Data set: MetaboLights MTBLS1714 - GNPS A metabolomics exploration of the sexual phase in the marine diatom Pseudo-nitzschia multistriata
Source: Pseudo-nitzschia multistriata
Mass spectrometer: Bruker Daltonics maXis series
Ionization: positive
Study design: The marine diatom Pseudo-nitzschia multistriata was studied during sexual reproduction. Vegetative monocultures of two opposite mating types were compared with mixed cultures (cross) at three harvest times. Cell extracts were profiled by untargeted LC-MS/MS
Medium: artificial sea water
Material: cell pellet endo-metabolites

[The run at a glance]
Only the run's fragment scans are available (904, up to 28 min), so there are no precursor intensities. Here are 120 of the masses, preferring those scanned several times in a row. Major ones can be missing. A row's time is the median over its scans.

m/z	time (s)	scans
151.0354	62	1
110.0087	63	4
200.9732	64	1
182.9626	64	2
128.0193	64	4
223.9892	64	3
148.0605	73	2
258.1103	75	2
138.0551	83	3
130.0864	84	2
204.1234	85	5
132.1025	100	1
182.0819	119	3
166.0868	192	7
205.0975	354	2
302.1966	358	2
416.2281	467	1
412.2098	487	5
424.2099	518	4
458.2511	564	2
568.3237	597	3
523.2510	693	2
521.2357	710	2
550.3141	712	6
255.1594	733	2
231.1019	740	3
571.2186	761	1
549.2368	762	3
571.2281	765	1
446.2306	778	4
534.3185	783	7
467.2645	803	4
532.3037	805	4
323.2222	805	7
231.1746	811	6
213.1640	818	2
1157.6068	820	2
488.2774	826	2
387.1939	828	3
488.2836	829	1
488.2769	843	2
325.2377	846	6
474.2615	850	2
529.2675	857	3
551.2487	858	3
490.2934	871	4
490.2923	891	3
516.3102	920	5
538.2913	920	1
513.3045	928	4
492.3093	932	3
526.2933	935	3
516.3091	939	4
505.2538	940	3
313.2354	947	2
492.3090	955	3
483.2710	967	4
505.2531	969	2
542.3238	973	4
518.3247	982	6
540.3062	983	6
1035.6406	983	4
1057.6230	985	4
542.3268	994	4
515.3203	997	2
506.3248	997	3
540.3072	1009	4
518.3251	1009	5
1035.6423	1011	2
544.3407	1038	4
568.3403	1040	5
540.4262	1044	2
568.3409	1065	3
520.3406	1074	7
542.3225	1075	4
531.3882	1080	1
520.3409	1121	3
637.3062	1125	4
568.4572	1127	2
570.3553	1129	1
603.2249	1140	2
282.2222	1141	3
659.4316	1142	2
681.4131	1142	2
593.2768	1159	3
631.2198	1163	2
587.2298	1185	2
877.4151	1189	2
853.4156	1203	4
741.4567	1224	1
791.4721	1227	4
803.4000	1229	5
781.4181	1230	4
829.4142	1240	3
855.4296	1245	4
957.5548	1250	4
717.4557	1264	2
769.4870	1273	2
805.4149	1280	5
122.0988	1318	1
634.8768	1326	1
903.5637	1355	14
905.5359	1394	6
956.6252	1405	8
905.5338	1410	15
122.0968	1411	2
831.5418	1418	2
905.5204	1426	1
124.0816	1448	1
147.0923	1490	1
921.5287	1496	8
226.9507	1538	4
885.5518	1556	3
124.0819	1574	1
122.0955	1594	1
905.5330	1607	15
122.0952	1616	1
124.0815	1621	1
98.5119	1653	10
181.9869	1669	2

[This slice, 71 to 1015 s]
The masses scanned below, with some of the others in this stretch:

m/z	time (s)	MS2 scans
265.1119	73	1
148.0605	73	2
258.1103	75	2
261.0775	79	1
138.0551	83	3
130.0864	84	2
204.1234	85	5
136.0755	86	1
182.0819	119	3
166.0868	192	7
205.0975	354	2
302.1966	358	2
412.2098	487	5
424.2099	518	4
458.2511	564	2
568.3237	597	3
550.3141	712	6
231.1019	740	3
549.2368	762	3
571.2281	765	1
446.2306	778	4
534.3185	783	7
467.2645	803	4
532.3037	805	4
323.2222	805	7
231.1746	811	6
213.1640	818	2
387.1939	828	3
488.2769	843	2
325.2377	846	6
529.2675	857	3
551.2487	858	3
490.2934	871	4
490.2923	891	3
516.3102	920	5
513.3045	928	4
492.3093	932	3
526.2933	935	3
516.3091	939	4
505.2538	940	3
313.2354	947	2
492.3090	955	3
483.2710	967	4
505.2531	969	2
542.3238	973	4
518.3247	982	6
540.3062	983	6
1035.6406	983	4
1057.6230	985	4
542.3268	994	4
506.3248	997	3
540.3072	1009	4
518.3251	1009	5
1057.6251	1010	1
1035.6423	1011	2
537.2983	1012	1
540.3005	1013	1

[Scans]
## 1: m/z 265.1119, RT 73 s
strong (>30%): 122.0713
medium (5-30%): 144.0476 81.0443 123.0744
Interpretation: [M]+ of Thiamine (C12H17N4OS); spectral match. Cc1ncc(C[n+]2csc(CCO)c2C)c(=N)[nH]1.
Peaks: 81.0443: C4H5N2+ (C8H12N2OS lost); 122.0713: C6H8N3+ (piece *Cc1cnc(C)[nH]c1=N); 144.0476: C6H10NOS+ (C6H7N3 lost)

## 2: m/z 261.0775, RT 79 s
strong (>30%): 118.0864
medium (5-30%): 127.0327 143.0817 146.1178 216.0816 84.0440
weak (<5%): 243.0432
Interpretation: No confident match or formula.

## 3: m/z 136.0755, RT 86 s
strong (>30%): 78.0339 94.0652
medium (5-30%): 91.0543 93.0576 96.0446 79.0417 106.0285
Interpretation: Ion formula C8H10NO+; adduct and structure open. Estimated probability 1.00.
Peaks: 78.0339: C5H4N+ (C3H6O lost); 79.0417: C5H5N+•; 91.0543: C7H7+ (CH3NO lost); 93.0576: C6H7N+•; 94.0652: C6H8N+ (C2H2O lost); 96.0446: C5H6NO+ (C3H4 lost); 106.0285: C6H4NO+ (C2H6 lost)

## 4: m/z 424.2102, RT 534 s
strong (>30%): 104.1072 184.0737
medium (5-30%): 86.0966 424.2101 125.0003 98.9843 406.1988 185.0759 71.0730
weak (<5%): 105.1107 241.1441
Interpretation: Likely formula C18H34NO8P ([M+H]+, ion C18H35NO8P+). Estimated probability 0.92.
Peaks: 86.0966: C5H12N+; 98.9843: H4O4P+; 104.1072: C5H14NO+; 125.0003: C2H6O4P+; 184.0737: C5H15NO4P+; 241.1441: C13H21O4+ (C5H14NO4P lost); 406.1988: C18H33NO7P+ (H2O lost); 424.2101: precursor

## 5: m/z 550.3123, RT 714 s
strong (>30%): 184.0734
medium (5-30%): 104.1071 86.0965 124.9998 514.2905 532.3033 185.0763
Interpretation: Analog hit: LPC 18:3 | [M+H]+ | delta +31.9898 | +O2. Likely C26H48NO9P, observed as [M+H]+. Reads as two more oxygens. The link is tentative.
Peaks: 86.0965: C5H12N+; 104.1071: C5H14NO+; 124.9998: C2H6O4P+; 184.0734: C5H15NO4P+; 532.3033: C26H47NO8P+ (H2O lost)

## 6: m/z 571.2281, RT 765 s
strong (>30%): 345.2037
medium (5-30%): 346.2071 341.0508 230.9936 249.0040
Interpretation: Tentative formulas, best first: C25H41NaO11P+ 0.18.

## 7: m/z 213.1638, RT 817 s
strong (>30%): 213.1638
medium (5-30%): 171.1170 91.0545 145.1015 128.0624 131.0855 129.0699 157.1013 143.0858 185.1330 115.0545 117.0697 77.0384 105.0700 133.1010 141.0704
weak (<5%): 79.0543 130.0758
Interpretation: Ion formula C16H21+; adduct and structure open. A better scan would help confirm this. Estimated probability 0.96.
Peaks: 77.0384: C6H5+ (C10H16 lost); 79.0543: C6H7+ (C10H14 lost); 91.0545: C7H7+ (C9H14 lost); 105.0700: C8H9+ (C8H12 lost); 115.0545: C9H7+ (C7H14 lost); 117.0697: C9H9+ (C7H12 lost); 128.0624: C10H8+•; 129.0699: C10H9+ (C6H12 lost); 131.0855: C10H11+ (C6H10 lost); 133.1010: C10H13+ (C6H8 lost); 141.0704: C11H9+ (C5H12 lost); 143.0858: C11H11+ (C5H10 lost); 145.1015: C11H13+ (C5H8 lost); 157.1013: C12H13+ (C4H8 lost); 171.1170: C13H15+ (C3H6 lost); 185.1330: C14H17+ (C2H4 lost); 213.1638: precursor

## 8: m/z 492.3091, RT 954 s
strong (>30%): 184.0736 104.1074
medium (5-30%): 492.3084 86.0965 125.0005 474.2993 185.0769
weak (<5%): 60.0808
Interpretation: lysophosphatidylcholine; LPC 16:2; C24H46NO7P; [M+H]+.
Peaks: 60.0808: C3H10N+; 86.0965: C5H12N+; 104.1074: C5H14NO+; 125.0005: C2H6O4P+; 184.0736: C5H15NO4P+; 474.2993: C24H45NO6P+ (H2O lost); 492.3084: precursor

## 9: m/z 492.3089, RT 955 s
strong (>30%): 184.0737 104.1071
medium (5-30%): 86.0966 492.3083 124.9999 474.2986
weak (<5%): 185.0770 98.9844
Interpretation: [M+H]+ of LPC 16:2, C24H46NO7P (rule-based lipid annotation).
Peaks: 86.0966: C5H12N+; 98.9844: H4O4P+; 104.1071: C5H14NO+; 124.9999: C2H6O4P+; 184.0737: C5H15NO4P+; 474.2986: C24H45NO6P+ (H2O lost); 492.3083: precursor

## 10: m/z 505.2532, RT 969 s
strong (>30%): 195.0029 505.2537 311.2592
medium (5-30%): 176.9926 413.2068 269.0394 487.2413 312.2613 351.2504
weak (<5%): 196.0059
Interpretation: [M+Na]+ of LPG 16:1, C22H43O9P. Estimated probability 0.97.
Peaks: 176.9926: C3H7NaO5P+; 195.0029: C3H9NaO6P+; 311.2592: C19H35O3+ (C3H8NaO6P lost); 351.2504: C19H36NaO4+ (C3H7O5P lost); 413.2068: C19H35NaO6P+ (C3H8O3 lost); 505.2537: precursor

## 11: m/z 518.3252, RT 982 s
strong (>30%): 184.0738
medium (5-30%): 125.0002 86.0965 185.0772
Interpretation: Lipid: LPC 18:3 (C26H48NO7P, [M+H]+).
Peaks: 86.0965: C5H12N+; 125.0002: C2H6O4P+; 184.0738: C5H15NO4P+

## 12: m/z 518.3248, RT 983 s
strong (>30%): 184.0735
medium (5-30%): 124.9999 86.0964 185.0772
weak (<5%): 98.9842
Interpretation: Level 3: LPC 18:3 | C26H48NO7P | [M+H]+.
Peaks: 86.0964: C5H12N+; 98.9842: H4O4P+; 124.9999: C2H6O4P+; 184.0735: C5H15NO4P+

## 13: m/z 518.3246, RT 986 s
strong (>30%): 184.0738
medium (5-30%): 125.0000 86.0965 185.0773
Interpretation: [M+H]+ of LPC 18:3, C26H48NO7P (rule-based lipid annotation).
Peaks: 86.0965: C5H12N+; 125.0000: C2H6O4P+; 184.0738: C5H15NO4P+

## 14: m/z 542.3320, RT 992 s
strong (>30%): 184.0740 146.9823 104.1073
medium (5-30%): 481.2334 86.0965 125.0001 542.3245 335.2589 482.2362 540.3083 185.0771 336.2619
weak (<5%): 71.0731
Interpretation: Low-mass fragments fit 104.1073 C5H14NO+, 86.0965 C5H12N+. Often a marker: 104.1073 (choline); isomers are possible.

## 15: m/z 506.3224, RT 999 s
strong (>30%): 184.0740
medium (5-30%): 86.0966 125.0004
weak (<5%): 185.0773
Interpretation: Ion formula C25H49NO7P+; adduct and structure open. Estimated probability 0.97.
Peaks: 86.0966: C5H12N+; 125.0004: C2H6O4P+; 184.0740: C5H15NO4P+

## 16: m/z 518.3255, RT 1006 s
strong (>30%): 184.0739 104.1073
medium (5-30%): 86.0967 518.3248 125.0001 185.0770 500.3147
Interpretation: Lipid: LPC 18:3 (C26H48NO7P, [M+H]+). The chain is known only by its carbons and double bonds.
Peaks: 86.0967: C5H12N+; 104.1073: C5H14NO+; 125.0001: C2H6O4P+; 184.0739: C5H15NO4P+; 500.3147: C26H47NO6P+ (H2O lost); 518.3248: precursor

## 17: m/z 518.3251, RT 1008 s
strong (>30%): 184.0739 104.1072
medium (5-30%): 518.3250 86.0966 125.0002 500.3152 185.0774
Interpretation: lysophosphatidylcholine; LPC 18:3; C26H48NO7P; [M+H]+.
Peaks: 86.0966: C5H12N+; 104.1072: C5H14NO+; 125.0002: C2H6O4P+; 184.0739: C5H15NO4P+; 500.3152: C26H47NO6P+ (H2O lost); 518.3250: precursor

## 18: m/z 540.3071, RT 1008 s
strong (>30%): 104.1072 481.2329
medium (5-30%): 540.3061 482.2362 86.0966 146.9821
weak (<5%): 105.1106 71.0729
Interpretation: Comes out with scan 16, and the two masses fit one molecule, C26H48NO7P, as [M+H]+ there and [M+Na]+ here. So this ion is probably C26H48NNaO7P+.
Peaks: 86.0966: C5H12N+; 104.1072: C5H14NO+; 146.9821: C2H5NaO4P+; 481.2329: C23H39NaO7P+ (C3H9N lost); 540.3061: precursor

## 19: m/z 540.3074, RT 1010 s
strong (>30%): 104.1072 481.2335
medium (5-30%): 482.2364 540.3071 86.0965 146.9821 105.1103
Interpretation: Comes out with scan 16, and together they fit one molecule, C26H48NO7P, as [M+H]+ there and [M+Na]+ here. The ion is then C26H48NNaO7P+.
Peaks: 86.0965: C5H12N+; 104.1072: C5H14NO+; 146.9821: C2H5NaO4P+; 481.2335: C23H39NaO7P+ (C3H9N lost); 540.3071: precursor

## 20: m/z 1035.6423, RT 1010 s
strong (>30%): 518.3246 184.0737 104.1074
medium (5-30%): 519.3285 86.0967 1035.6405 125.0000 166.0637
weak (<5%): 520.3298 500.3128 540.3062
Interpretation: Appears at about the same time as scan 16, and the two masses fit one molecule, C26H48NO7P, as [M+H]+ there and [2M+H]+ here. Likely the lipid LPC 18:3 (C26H48NO7P, [2M+H]+). This ion alone may not settle the call. Estimated probability 0.83.
Peaks: 86.0967: C5H12N+; 104.1074: C5H14NO+; 125.0000: C2H6O4P+; 166.0637: C5H13NO3P+; 184.0737: C5H15NO4P+; 500.3128: C26H47NO6P+; 518.3246: C26H49NO7P+; 1035.6405: precursor

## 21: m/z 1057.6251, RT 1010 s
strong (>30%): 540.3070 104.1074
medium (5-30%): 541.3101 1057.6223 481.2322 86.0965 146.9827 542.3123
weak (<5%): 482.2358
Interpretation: Elutes with scan 16, and together they fit one molecule, C26H48NO7P, as [M+H]+ there and [2M+Na]+ here. The ion is then C52H96N2NaO14P2+.

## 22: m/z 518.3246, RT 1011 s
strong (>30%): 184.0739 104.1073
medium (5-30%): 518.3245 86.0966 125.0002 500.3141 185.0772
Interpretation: LPC 18:3, C26H48NO7P, [M+H]+; lysophosphatidylcholine by its class-specific fragments.
Peaks: 86.0966: C5H12N+; 104.1073: C5H14NO+; 125.0002: C2H6O4P+; 184.0739: C5H15NO4P+; 500.3141: C26H47NO6P+ (H2O lost); 518.3245: precursor

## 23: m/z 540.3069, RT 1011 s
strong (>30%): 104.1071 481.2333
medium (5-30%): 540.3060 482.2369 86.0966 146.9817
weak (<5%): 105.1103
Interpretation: Appears at about the same time as scan 16, and together they fit one molecule, C26H48NO7P, as [M+H]+ there and [M+Na]+ here. The ion is then C26H48NNaO7P+.
Peaks: 86.0966: C5H12N+; 104.1071: C5H14NO+; 146.9817: C2H5NaO4P+; 481.2333: C23H39NaO7P+ (C3H9N lost); 540.3060: precursor

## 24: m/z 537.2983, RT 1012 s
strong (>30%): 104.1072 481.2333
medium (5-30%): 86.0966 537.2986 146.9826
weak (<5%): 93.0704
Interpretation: Low-mass fragments fit 104.1072 C5H14NO+, 86.0966 C5H12N+. Often a marker: 104.1072 (choline), 86.0966 (leucine or isoleucine immonium); isomers are possible.

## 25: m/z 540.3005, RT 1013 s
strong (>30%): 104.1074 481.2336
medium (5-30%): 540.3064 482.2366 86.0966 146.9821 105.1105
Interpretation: Low-mass fragments fit 104.1074 C5H14NO+, 86.0966 C5H12N+. Often a marker: 104.1074 (choline); isomers are possible.

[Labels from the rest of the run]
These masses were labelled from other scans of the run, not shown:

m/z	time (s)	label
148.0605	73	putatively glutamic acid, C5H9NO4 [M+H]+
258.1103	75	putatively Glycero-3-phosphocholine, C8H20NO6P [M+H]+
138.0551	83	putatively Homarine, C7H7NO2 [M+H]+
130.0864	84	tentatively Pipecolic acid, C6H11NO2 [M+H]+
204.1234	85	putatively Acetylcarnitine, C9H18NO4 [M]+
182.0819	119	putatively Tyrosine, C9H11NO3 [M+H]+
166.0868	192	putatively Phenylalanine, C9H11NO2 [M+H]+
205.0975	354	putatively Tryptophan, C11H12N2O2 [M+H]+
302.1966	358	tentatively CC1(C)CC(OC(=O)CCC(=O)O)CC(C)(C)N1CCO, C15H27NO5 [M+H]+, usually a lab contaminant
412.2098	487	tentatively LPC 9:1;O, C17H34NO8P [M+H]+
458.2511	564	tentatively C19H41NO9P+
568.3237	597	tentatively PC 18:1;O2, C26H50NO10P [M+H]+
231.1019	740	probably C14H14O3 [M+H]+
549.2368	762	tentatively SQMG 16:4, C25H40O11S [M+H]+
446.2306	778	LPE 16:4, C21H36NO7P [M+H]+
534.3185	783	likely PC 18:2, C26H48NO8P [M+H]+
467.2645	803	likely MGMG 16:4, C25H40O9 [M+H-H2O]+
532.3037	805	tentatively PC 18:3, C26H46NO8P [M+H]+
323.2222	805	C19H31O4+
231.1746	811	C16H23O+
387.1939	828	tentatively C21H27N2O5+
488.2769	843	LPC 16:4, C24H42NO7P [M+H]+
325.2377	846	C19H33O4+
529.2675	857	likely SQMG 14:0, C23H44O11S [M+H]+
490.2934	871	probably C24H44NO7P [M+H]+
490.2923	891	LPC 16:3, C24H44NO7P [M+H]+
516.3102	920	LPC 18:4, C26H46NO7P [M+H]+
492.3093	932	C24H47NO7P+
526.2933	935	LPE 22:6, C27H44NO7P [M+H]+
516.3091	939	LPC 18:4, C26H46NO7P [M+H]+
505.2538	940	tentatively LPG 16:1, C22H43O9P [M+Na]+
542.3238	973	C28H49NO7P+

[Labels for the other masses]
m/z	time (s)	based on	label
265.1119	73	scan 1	putatively Thiamine, C12H17N4OS [M]+
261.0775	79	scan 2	unlabelled
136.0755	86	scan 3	C8H10NO+
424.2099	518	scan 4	probably C18H34NO8P [M+H]+
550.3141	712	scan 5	probably C26H48NO9P [M+H]+
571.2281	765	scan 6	unlabelled
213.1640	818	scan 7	probably C16H21+
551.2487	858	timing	probably [M+Na]+ of the molecule that gives 529.2675 (likely SQMG 14:0)
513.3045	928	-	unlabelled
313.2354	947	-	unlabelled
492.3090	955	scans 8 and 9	LPC 16:2, C24H46NO7P [M+H]+
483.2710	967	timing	probably [M+H]+ of the molecule that gives 505.2531 (LPG 16:1)
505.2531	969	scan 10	LPG 16:1, C22H43O9P [M+Na]+
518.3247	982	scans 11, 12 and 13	LPC 18:3, C26H48NO7P [M+H]+
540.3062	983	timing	probably [M+Na]+ of the molecule that gives 518.3247 (LPC 18:3)
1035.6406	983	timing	probably [2M+H]+ of the molecule that gives 518.3247 (LPC 18:3)
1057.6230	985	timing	probably [2M+Na]+ of the molecule that gives 518.3247 (LPC 18:3)
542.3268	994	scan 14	unlabelled
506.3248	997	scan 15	C25H49NO7P+
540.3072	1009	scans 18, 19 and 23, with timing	probably [M+Na]+ of the molecule that gives 518.3251 (LPC 18:3)
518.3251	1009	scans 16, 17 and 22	LPC 18:3, C26H48NO7P [M+H]+
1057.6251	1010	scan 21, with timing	probably [2M+Na]+ of the molecule that gives 518.3251 (LPC 18:3)
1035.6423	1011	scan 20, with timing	probably [2M+H]+ of the molecule that gives 518.3251 (LPC 18:3)
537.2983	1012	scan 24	unlabelled
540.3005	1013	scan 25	unlabelled

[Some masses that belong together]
- At 857 s, 2 masses probably come from one molecule, likely SQMG 14:0 (C23H44O11S): 529.2675 [M+H]+ and 551.2487 [M+Na]+.
- At 969 s, 2 masses probably come from one molecule, LPG 16:1 (C22H43O9P): 505.2531 [M+Na]+ and 483.2710 [M+H]+.
- At 982 s, 4 masses probably come from one molecule, LPC 18:3 (C26H48NO7P): 518.3247 [M+H]+, 540.3062 [M+Na]+, 1035.6406 [2M+H]+ and 1057.6230 [2M+Na]+.
- At 1009 s, 4 masses probably come from one molecule, LPC 18:3 (C26H48NO7P): 518.3251 [M+H]+, 540.3072 [M+Na]+, 1035.6423 [2M+H]+ and 1057.6251 [2M+Na]+.